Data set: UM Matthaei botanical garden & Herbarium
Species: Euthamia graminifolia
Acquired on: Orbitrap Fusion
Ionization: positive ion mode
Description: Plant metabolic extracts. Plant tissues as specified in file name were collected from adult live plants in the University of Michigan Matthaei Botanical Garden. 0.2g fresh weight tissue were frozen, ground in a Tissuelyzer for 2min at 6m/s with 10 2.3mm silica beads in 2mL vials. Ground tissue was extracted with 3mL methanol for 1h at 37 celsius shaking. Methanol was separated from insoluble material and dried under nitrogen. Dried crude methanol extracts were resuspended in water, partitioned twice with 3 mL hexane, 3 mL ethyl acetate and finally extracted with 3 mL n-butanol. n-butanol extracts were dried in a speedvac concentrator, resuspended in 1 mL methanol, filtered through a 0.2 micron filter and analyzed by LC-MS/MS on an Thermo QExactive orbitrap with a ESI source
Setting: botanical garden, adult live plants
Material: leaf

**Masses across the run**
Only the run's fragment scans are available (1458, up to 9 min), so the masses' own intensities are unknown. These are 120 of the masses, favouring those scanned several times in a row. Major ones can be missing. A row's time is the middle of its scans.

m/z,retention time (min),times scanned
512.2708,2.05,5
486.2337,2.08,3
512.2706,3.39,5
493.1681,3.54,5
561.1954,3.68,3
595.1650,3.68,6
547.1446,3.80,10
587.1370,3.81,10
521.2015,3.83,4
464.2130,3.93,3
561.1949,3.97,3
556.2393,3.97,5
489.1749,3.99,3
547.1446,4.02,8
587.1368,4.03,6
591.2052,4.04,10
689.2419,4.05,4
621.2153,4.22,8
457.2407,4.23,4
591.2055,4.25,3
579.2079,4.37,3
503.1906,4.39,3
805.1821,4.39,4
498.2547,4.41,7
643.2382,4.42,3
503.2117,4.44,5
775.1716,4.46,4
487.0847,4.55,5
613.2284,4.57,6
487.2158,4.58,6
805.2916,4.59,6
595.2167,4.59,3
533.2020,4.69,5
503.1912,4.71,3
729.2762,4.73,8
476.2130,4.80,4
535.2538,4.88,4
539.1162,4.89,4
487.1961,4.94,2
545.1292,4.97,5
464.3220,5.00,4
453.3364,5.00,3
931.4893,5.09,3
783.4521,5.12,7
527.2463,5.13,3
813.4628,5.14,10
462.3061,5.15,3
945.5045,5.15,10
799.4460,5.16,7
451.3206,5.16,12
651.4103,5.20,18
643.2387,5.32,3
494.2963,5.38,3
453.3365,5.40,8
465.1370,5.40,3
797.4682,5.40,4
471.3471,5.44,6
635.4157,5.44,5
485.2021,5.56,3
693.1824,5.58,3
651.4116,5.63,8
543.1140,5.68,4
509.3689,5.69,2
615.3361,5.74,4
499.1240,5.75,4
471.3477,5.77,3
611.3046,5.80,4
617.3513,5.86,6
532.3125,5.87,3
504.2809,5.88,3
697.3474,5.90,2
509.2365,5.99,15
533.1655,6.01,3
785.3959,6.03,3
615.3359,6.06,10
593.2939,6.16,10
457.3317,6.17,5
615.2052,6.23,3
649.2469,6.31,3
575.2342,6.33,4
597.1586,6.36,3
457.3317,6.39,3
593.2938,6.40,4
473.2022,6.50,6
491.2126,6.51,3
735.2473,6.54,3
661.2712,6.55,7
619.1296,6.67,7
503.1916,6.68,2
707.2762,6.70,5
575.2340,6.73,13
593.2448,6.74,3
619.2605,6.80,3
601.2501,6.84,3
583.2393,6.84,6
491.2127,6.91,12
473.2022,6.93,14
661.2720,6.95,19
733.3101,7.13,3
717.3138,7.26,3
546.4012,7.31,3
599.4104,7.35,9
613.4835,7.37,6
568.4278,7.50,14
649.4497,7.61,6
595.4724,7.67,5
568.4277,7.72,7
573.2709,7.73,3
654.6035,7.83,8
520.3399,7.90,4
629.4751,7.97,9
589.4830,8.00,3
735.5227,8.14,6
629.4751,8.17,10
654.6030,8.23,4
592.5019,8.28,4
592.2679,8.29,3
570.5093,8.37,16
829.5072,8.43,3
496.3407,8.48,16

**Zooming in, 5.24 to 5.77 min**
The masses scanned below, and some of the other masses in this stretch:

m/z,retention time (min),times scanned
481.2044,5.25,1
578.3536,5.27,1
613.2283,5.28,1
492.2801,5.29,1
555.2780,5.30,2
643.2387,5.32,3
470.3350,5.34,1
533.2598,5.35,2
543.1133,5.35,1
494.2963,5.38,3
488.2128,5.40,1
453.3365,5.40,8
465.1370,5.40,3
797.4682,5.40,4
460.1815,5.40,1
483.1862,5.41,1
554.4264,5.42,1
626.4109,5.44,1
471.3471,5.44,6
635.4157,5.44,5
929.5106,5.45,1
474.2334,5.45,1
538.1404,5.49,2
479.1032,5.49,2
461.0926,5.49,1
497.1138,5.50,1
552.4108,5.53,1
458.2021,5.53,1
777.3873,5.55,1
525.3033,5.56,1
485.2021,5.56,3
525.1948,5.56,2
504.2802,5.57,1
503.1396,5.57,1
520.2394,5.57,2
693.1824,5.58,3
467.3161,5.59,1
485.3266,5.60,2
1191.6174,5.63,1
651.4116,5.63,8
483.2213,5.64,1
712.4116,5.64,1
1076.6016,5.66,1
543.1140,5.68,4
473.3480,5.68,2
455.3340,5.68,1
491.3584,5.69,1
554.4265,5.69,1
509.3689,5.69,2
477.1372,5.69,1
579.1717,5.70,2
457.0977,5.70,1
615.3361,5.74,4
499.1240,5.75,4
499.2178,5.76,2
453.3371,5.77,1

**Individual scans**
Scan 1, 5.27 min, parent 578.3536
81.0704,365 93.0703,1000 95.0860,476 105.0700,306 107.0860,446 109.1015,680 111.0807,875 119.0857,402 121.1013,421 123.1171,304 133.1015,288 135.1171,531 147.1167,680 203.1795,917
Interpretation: Ion C28H52NO11+, likely [M+NH4]+ of C28H48O11; structure open.
Peak assignments: 81.0704: C6H9+; 93.0703: C7H9+; 95.0860: C7H11+; 105.0700: C8H9+; 107.0860: C8H11+; 109.1015: C8H13+; 111.0807: C7H11O+; 119.0857: C9H11+; 121.1013: C9H13+; 123.1171: C9H15+; 133.1015: C10H13+; 135.1171: C10H15+; 147.1167: C11H15+; 203.1795: C15H23+

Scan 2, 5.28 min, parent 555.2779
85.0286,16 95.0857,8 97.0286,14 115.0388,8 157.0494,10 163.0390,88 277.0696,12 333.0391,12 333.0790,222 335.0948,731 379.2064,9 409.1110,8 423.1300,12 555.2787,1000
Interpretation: Ion C26H44NaO11+, likely [M+Na]+ of C26H44O11; structure open.
Peak assignments: 333.0790: C11H18NaO10+; 335.0948: C11H20NaO10+; 555.2787: C26H44NaO11+ precursor

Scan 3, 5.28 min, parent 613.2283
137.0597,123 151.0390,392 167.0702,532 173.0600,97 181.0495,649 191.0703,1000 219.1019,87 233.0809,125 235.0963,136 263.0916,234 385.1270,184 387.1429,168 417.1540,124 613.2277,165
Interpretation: Level 3: related to the [M+H]+ ion of HDPP-syringaresinol, COc1cc(C(=O)C(CO)Oc2c(OC)cc(C3OCC4C(c5cc(OC)c(O)c(OC)c5)OCC34)cc2OC)cc(OC)c1O, with -CH2O (-30.0106 Da). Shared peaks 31, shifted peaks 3. So [M+H]+ of C32H36O12. Treat the relationship as a lead only.
Peak assignments: 137.0597: C8H9O2+; 151.0390: C8H7O3+; 167.0702: C9H11O3+; 173.0600: C11H9O2+; 181.0495: C9H9O4+; 191.0703: C11H11O3+; 219.1019: C13H15O3+; 233.0809: C13H13O4+; 235.0963: C13H15O4+; 263.0916: C14H15O5+; 417.1540: C22H25O8+; 613.2277: C32H37O12+ precursor

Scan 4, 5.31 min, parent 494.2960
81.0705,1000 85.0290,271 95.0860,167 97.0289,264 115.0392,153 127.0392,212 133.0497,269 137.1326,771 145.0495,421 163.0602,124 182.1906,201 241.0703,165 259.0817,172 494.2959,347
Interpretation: Composition C23H44NO10+; not identified further.
Peak assignments: 81.0705: C6H9+; 85.0290: C4H5O2+; 95.0860: C7H11+; 97.0289: C5H5O2+; 115.0392: C5H7O3+; 127.0392: C6H7O3+; 133.0497: C5H9O4+; 137.1326: C10H17+; 145.0495: C6H9O4+; 163.0602: C6H11O5+; 182.1906: C12H24N+; 241.0703: C11H13O6+; 259.0817: C11H15O7+; 494.2959: C23H44NO10+ precursor

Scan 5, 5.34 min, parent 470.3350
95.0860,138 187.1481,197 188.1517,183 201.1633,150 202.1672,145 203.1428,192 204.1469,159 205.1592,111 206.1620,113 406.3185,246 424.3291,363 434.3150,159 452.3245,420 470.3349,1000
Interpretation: Composition C30H45O4+; not identified further. What was isolated is the M+1 isotope of that ion.

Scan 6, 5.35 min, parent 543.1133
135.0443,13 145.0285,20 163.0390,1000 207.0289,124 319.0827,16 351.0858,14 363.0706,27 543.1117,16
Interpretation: Composition C26H23O13+; not identified further.
Peak assignments: 207.0289: C10H7O5+; 543.1117: C26H23O13+ precursor

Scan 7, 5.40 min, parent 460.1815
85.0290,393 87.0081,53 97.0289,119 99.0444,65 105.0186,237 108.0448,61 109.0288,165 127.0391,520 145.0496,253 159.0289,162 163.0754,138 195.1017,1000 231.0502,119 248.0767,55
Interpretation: Ion C20H30NO11+, likely [M+NH4]+ of C20H26O11; structure open.
Peak assignments: 85.0290: C4H5O2+; 87.0081: C3H3O3+; 97.0289: C5H5O2+; 99.0444: C5H7O2+; 105.0186: C3H5O4+; 109.0288: C6H5O2+; 127.0391: C6H7O3+; 145.0496: C6H9O4+; 159.0289: C6H7O5+; 163.0754: C10H11O2+; 195.1017: C11H15O3+; 231.0502: C9H11O7+; 248.0767: C9H14NO7+
Structure candidates for C20H26O11 [M+NH4]+, most likely first: C=CCc1cc(OC)c(OC2OC(COC(=O)CC(=O)O)C(O)C(O)C2O)c(OC)c1 (in silico), p=0.11; not listed, p=0.89

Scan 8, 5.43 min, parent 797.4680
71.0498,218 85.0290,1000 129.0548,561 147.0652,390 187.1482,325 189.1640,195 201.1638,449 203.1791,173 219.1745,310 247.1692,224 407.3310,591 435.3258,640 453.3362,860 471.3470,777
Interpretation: Ion C42H69O14+, likely [M+H]+ of C42H68O14; structure open.
Peak assignments: 71.0498: C4H7O+; 85.0290: C4H5O2+; 129.0548: C6H9O3+; 147.0652: C6H11O4+; 187.1482: C14H19+; 189.1640: C14H21+; 201.1638: C15H21+; 203.1791: C15H23+; 219.1745: C15H23O+; 247.1692: C16H23O2+; 407.3310: C29H43O+; 435.3258: C30H43O2+; 453.3362: C30H45O3+; 471.3470: C30H47O4+

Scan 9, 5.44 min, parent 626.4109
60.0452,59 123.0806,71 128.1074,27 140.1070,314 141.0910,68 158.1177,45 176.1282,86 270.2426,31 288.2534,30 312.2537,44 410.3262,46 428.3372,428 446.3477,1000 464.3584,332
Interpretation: A weak lead: HexCer 24:0;O6, C30H59NO12, [M+H]+.
Peak assignments: 60.0452: C2H6NO+; 123.0806: C8H11O+; 140.1070: C8H14NO+; 141.0910: C8H13O2+; 158.1177: C8H16NO2+; 176.1282: C8H18NO3+; 312.2537: C18H34NO3+; 428.3372: C24H46NO5+; 446.3477: C24H48NO6+; 464.3584: C24H50NO7+

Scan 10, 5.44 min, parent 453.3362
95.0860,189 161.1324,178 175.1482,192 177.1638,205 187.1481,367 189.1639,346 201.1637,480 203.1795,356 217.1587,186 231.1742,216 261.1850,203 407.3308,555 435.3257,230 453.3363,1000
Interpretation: Composition C30H45O3+; not identified further.
Peak assignments: 95.0860: C7H11+; 161.1324: C12H17+; 175.1482: C13H19+; 177.1638: C13H21+; 187.1481: C14H19+; 189.1639: C14H21+; 201.1637: C15H21+; 203.1795: C15H23+; 217.1587: C15H21O+; 231.1742: C16H23O+; 261.1850: C17H25O2+; 407.3308: C29H43O+ loss of CH2O2; 435.3257: C30H43O2+ loss of H2O; 453.3363: C30H45O3+ precursor

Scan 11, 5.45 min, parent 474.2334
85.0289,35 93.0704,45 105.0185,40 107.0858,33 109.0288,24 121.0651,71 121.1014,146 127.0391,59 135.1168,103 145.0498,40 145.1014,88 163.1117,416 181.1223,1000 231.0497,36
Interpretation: Ion C22H36NO10+, likely [M+NH4]+ of C22H32O10; structure open.
Peak assignments: 93.0704: C7H9+; 105.0185: C3H5O4+; 121.0651: C8H9O+; 121.1014: C9H13+; 127.0391: C6H7O3+; 135.1168: C10H15+; 145.1014: C11H13+; 163.1117: C11H15O+; 181.1223: C11H17O2+

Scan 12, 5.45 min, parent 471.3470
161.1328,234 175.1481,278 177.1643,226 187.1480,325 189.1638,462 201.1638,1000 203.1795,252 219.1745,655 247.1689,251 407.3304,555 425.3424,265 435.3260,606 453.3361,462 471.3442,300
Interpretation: Composition C30H47O4+; not identified further.
Peak assignments: 161.1328: C12H17+; 175.1481: C13H19+; 177.1643: C13H21+; 187.1480: C14H19+; 189.1638: C14H21+; 201.1638: C15H21+; 203.1795: C15H23+; 219.1745: C15H23O+; 247.1689: C16H23O2+; 407.3304: C29H43O+ loss of CH2O2 + H2O; 425.3424: C29H45O2+ loss of CH2O2; 435.3260: C30H43O2+ loss of 2 H2O; 453.3361: C30H45O3+ loss of H2O; 471.3442: C30H47O4+ precursor

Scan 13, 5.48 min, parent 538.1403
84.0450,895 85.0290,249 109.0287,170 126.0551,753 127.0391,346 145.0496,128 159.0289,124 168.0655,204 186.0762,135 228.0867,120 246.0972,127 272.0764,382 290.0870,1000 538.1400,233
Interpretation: Best ion formula, uncertain: C20H28NO16+.
Peak assignments: 84.0450: C4H6NO+; 85.0290: C4H5O2+; 109.0287: C6H5O2+; 126.0551: C6H8NO2+; 127.0391: C6H7O3+; 145.0496: C6H9O4+; 159.0289: C6H7O5+; 168.0655: C8H10NO3+; 186.0762: C8H12NO4+; 228.0867: C10H14NO5+; 246.0972: C10H16NO6+; 272.0764: C11H14NO7+; 290.0870: C11H16NO8+; 538.1400: C20H28NO16+ precursor

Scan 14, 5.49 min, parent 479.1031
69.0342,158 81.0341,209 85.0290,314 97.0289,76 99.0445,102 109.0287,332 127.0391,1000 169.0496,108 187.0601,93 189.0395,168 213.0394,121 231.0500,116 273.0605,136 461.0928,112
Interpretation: Best ion formula, uncertain: C18H23O15+.
Peak assignments: 69.0342: C4H5O+; 81.0341: C5H5O+; 85.0290: C4H5O2+; 97.0289: C5H5O2+; 99.0445: C5H7O2+; 109.0287: C6H5O2+; 127.0391: C6H7O3+; 169.0496: C8H9O4+; 187.0601: C8H11O5+; 189.0395: C7H9O6+; 213.0394: C9H9O6+; 231.0500: C9H11O7+; 273.0605: C11H13O8+; 461.0928: C18H21O14+ loss of H2O

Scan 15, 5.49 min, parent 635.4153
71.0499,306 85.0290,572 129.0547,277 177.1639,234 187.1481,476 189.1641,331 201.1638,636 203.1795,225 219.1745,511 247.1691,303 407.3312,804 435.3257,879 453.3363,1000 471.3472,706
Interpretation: Ion C36H59O9+, likely [M+H]+ of C36H58O9; structure open.
Peak assignments: 71.0499: C4H7O+; 85.0290: C4H5O2+; 129.0547: C6H9O3+; 177.1639: C13H21+; 187.1481: C14H19+; 189.1641: C14H21+; 201.1638: C15H21+; 203.1795: C15H23+; 219.1745: C15H23O+; 247.1691: C16H23O2+; 407.3312: C29H43O+; 453.3363: C30H45O3+; 471.3472: C30H47O4+
Structure candidates for C36H58O9 [M+H]+, most likely first: CC1OC(OC2C(O)CC3(C)C(CCC4(C)C3CC=C3C5CC(C)(C)CCC5(C(=O)O)CCC34C)C2(C)CO)C(O)C(O)C1O (in silico), p=0.11; not listed, p=0.89

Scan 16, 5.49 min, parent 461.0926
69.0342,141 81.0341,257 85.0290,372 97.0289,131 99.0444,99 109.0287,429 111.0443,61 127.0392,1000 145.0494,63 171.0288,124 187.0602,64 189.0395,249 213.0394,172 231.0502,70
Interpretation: Best ion formula, uncertain: C18H21O14+.
Peak assignments: 69.0342: C4H5O+; 81.0341: C5H5O+; 85.0290: C4H5O2+; 97.0289: C5H5O2+; 99.0444: C5H7O2+; 109.0287: C6H5O2+; 111.0443: C6H7O2+; 127.0392: C6H7O3+; 145.0494: C6H9O4+; 171.0288: C7H7O5+; 187.0602: C8H11O5+; 189.0395: C7H9O6+; 213.0394: C9H9O6+; 231.0502: C9H11O7+

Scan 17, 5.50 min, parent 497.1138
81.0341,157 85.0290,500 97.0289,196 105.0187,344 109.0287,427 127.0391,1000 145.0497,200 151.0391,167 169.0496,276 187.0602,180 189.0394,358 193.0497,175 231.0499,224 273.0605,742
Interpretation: Best ion formula, uncertain: C18H25O16+.
Peak assignments: 81.0341: C5H5O+; 85.0290: C4H5O2+; 97.0289: C5H5O2+; 105.0187: C3H5O4+; 109.0287: C6H5O2+; 127.0391: C6H7O3+; 145.0497: C6H9O4+; 151.0391: C8H7O3+; 169.0496: C8H9O4+; 187.0602: C8H11O5+; 189.0394: C7H9O6+; 193.0497: C10H9O4+; 231.0499: C9H11O7+; 273.0605: C11H13O8+

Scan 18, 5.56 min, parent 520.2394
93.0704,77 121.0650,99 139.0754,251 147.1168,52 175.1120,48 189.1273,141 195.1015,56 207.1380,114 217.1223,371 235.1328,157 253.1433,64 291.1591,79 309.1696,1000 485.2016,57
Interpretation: Ion C23H38NO12+, likely [M+NH4]+ of C23H34O12; structure open.
Peak assignments: 93.0704: C7H9+; 121.0650: C8H9O+; 139.0754: C8H11O2+; 147.1168: C11H15+; 175.1120: C12H15O+; 189.1273: C13H17O+; 195.1015: C11H15O3+; 207.1380: C13H19O2+; 217.1223: C14H17O2+; 235.1328: C14H19O3+; 253.1433: C14H21O4+; 291.1591: C17H23O4+; 309.1696: C17H25O5+; 485.2016: C23H33O11+ loss of H2O + NH3

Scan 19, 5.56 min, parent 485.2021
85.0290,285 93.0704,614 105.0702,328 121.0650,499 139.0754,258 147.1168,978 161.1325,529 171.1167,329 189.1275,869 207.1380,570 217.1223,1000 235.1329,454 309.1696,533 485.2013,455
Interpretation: Appears at about the same time as scan 18, and the two masses fit one molecule, C23H34O12, as [M+NH4]+ there and [M+H-H2O]+ here. So this ion is probably C23H33O11+.
Peak assignments: 85.0290: C4H5O2+; 93.0704: C7H9+; 105.0702: C8H9+; 121.0650: C8H9O+; 139.0754: C8H11O2+; 147.1168: C11H15+; 161.1325: C12H17+; 171.1167: C13H15+; 189.1275: C13H17O+; 207.1380: C13H19O2+; 217.1223: C14H17O2+; 235.1329: C14H19O3+; 309.1696: C17H25O5+; 485.2013: C23H33O11+ precursor

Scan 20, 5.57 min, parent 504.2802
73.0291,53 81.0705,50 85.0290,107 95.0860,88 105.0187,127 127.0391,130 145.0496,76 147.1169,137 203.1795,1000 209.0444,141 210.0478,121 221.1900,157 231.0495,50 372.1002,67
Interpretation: Ion C24H42NO10+, likely [M+NH4]+ of C24H38O10; structure open.
Peak assignments: 73.0291: C3H5O2+; 81.0705: C6H9+; 85.0290: C4H5O2+; 95.0860: C7H11+; 105.0187: C3H5O4+; 127.0391: C6H7O3+; 145.0496: C6H9O4+; 147.1169: C11H15+; 203.1795: C15H23+; 209.0444: C10H9O5+; 221.1900: C15H25O+; 231.0495: C9H11O7+

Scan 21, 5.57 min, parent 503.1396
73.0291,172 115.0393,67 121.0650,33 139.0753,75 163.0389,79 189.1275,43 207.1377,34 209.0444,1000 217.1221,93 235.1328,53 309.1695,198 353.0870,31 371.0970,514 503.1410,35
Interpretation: Composition C21H27O14+; not identified further.
Peak assignments: 73.0291: C3H5O2+; 115.0393: C5H7O3+; 139.0753: C8H11O2+; 189.1275: C13H17O+; 209.0444: C10H9O5+; 217.1221: C14H17O2+; 235.1328: C14H19O3+; 309.1695: C17H25O5+; 371.0970: C16H19O10+; 503.1410: C21H27O14+ precursor

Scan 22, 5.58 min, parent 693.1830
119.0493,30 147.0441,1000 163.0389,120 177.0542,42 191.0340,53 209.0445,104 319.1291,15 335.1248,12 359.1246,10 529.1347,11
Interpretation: Composition C35H33O15+; not identified further.
Peak assignments: 147.0441: C9H7O2+; 177.0542: C10H9O3+; 191.0340: C10H7O4+; 209.0445: C10H9O5+

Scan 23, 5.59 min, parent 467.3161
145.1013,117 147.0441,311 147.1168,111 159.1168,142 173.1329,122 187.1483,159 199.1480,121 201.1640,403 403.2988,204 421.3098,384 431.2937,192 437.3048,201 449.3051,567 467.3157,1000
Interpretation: Composition C30H43O4+; not identified further.
Peak assignments: 145.1013: C11H13+; 147.0441: C9H7O2+; 147.1168: C11H15+; 159.1168: C12H15+; 173.1329: C13H17+; 187.1483: C14H19+; 199.1480: C15H19+; 201.1640: C15H21+; 403.2988: C29H39O+ loss of CH2O2 + H2O; 421.3098: C29H41O2+ loss of CH2O2; 431.2937: C30H39O2+ loss of 2 H2O; 437.3048: C29H41O3+ loss of CH2O; 449.3051: C30H41O3+ loss of H2O; 467.3157: C30H43O4+ precursor

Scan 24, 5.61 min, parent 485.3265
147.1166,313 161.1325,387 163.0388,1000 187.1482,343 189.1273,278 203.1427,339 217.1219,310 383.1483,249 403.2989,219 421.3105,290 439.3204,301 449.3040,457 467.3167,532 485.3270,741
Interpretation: Composition C30H45O5+; not identified further.
Peak assignments: 147.1166: C11H15+; 161.1325: C12H17+; 187.1482: C14H19+; 189.1273: C13H17O+; 203.1427: C14H19O+; 217.1219: C14H17O2+; 403.2989: C29H39O+; 421.3105: C29H41O2+ loss of CH2O2 + H2O; 439.3204: C29H43O3+ loss of CH2O2; 449.3040: C30H41O3+ loss of 2 H2O; 467.3167: C30H43O4+ loss of H2O; 485.3270: C30H45O5+ precursor

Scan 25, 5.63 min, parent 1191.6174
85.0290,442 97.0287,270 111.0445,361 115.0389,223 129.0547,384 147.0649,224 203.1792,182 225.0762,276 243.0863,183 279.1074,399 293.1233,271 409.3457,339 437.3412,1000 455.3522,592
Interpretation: Tentatively CC1OC(OC2C(OC(=O)C34CCC(C)(C)CC3C3=CCC5C6(C)CCC(OC7OCC(O)C(O)C7OC7OC(C)C(O)C(OC8OCC(O)C(O)C8O)C7O)C(C)(CO)C6CCC5(C)C3(C)CC4)OC(CO)C(O)C2O)C(O)C(O)C1O or a related isomer (C58H94O25, [M+H]+).
Peak assignments: 85.0290: C4H5O2+; 97.0287: C5H5O2+; 111.0445: C6H7O2+; 115.0389: C5H7O3+; 129.0547: C6H9O3+; 147.0649: C6H11O4+; 203.1792: C15H23+; 225.0762: C11H13O5+; 243.0863: C11H15O6+; 279.1074: C11H19O8+; 293.1233: C12H21O8+; 409.3457: C29H45O+; 437.3412: C30H45O2+; 455.3522: C30H47O3+
Structure candidates for C58H94O25 [M+H]+, most likely first: CC1OC(OC2C(OC(=O)C34CCC(C)(C)CC3C3=CCC5C6(C)CCC(OC7OCC(O)C(O)C7OC7OC(C)C(O)C(OC8OCC(O)C(O)C8O)C7O)C(C)(CO)C6CCC5(C)C3(C)CC4)OC(CO)C(O)C2O)C(O)C(O)C1O, p=0.07; CC1OC(OC2C(OC3CCC4(C)C(CCC5(C)C4CC=C4C6CC(C)(C)CCC6(C(=O)OC6OCC(O)C(O)C6OC6OC(C)C(OC7OCC(O)C(O)C7O)C(O)C6O)C(O)CC45C)C3(C)C)OC(CO)C(O)C2O)C(O)C(O)C1O, p=0.06; not listed, p=0.87

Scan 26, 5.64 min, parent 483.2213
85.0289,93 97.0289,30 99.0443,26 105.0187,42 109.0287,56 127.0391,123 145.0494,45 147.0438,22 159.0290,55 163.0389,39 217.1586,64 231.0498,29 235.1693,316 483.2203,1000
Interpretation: Ion C24H35O10+, likely [M+H]+ of C24H34O10; structure open. Class: Prenol lipids.
Peak assignments: 85.0289: C4H5O2+; 97.0289: C5H5O2+; 99.0443: C5H7O2+; 105.0187: C3H5O4+; 109.0287: C6H5O2+; 127.0391: C6H7O3+; 145.0494: C6H9O4+; 147.0438: C9H7O2+; 159.0290: C6H7O5+; 217.1586: C15H21O+; 231.0498: C9H11O7+; 235.1693: C15H23O2+; 483.2203: C24H35O10+ precursor

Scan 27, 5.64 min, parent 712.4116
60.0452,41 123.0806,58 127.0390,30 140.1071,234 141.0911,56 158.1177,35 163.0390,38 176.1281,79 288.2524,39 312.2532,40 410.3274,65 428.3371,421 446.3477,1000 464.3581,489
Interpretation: Formula only (level 4): ion C33H62NO15+; adduct uncertain.
Peak assignments: 60.0452: C2H6NO+; 123.0806: C8H11O+; 140.1071: C8H14NO+; 141.0911: C8H13O2+; 176.1281: C8H18NO3+; 312.2532: C18H34NO3+; 410.3274: C24H44NO4+; 428.3371: C24H46NO5+; 446.3477: C24H48NO6+; 464.3581: C24H50NO7+

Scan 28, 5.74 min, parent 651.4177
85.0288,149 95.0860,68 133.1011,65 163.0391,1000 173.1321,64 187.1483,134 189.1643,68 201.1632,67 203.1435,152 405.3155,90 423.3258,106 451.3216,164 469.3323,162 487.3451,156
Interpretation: By mass alone: 173.1321 C13H17+, 133.1011 C10H13+, 95.0860 C7H11+, 85.0288 C4H5O2+.

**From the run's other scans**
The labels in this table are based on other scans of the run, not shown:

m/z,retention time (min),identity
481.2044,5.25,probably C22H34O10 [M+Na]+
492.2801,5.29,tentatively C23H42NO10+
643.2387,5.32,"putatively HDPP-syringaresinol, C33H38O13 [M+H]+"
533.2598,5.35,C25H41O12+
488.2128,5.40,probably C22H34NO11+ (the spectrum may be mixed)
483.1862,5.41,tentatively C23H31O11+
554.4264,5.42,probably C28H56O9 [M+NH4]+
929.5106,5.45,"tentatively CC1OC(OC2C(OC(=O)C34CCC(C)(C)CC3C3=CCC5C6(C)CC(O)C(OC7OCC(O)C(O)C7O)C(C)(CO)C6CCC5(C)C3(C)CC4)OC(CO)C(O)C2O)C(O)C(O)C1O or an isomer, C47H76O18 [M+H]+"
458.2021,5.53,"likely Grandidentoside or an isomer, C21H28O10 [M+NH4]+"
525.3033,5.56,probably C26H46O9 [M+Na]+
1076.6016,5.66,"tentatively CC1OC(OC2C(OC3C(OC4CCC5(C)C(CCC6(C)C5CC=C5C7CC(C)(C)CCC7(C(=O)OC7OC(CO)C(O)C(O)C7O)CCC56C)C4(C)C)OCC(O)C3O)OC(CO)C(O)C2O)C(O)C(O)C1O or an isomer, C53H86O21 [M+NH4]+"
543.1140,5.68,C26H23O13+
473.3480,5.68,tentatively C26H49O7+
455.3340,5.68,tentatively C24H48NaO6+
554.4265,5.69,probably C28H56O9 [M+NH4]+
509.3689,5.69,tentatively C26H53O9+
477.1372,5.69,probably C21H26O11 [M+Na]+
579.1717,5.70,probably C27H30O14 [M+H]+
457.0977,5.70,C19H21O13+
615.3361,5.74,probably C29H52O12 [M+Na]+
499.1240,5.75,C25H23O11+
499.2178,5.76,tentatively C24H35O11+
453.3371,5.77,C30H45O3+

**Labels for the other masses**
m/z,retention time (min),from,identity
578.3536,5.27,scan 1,probably C28H48O11 [M+NH4]+
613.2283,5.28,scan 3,probably C32H36O12 [M+H]+
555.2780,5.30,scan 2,probably C26H44O11 [M+Na]+
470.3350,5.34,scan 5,perhaps an isotope peak of C30H45O4+
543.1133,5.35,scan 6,C26H23O13+
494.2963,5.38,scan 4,C23H44NO10+
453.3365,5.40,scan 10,C30H45O3+
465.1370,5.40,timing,probably [M+Na]+ of the molecule that gives 460.1815 (C20H26O11)
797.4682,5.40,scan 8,probably C42H68O14 [M+H]+
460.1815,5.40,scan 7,probably C20H26O11 [M+NH4]+
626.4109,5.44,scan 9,"tentatively HexCer 24:0;O6, C30H59NO12 [M+H]+"
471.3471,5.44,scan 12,C30H47O4+
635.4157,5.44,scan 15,probably C36H58O9 [M+H]+
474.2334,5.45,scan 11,probably C22H32O10 [M+NH4]+
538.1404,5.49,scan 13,tentatively C20H28NO16+
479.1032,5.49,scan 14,tentatively C18H23O15+
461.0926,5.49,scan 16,tentatively C18H21O14+
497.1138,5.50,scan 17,tentatively C18H25O16+
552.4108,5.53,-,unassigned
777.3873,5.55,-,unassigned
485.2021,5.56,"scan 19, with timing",probably [M+H-H2O]+ of the molecule that gives 520.2394 (C23H34O12)
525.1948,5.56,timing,probably [M+Na]+ of the molecule that gives 520.2394 (C23H34O12)
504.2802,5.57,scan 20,probably C24H38O10 [M+NH4]+
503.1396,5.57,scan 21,C21H27O14+
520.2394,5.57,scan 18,probably C23H34O12 [M+NH4]+
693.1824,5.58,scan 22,C35H33O15+
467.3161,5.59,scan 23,C30H43O4+
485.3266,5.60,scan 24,C30H45O5+
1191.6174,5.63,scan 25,"tentatively CC1OC(OC2C(OC(=O)C34CCC(C)(C)CC3C3=CCC5C6(C)CCC(OC7OCC(O)C(O)C7OC7OC(C)C(O)C(OC8OCC(O)C(O)C8O)C7O)C(C)(CO)C6CCC5(C)C3(C)CC4)OC(CO)C(O)C2O)C(O)C(O)C1O or an isomer, C58H94O25 [M+H]+"
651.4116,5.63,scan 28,unassigned
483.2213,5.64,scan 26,probably C24H34O10 [M+H]+
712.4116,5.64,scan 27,C33H62NO15+
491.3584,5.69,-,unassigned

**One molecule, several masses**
- At 5.40 min, 2 masses probably come from one molecule, C20H26O11: 460.1815 [M+NH4]+ and 465.1370 [M+Na]+.
- At 5.57 min, 3 masses probably come from one molecule, C23H34O12: 520.2394 [M+NH4]+, 525.1948 [M+Na]+ and 485.2021 [M+H-H2O]+.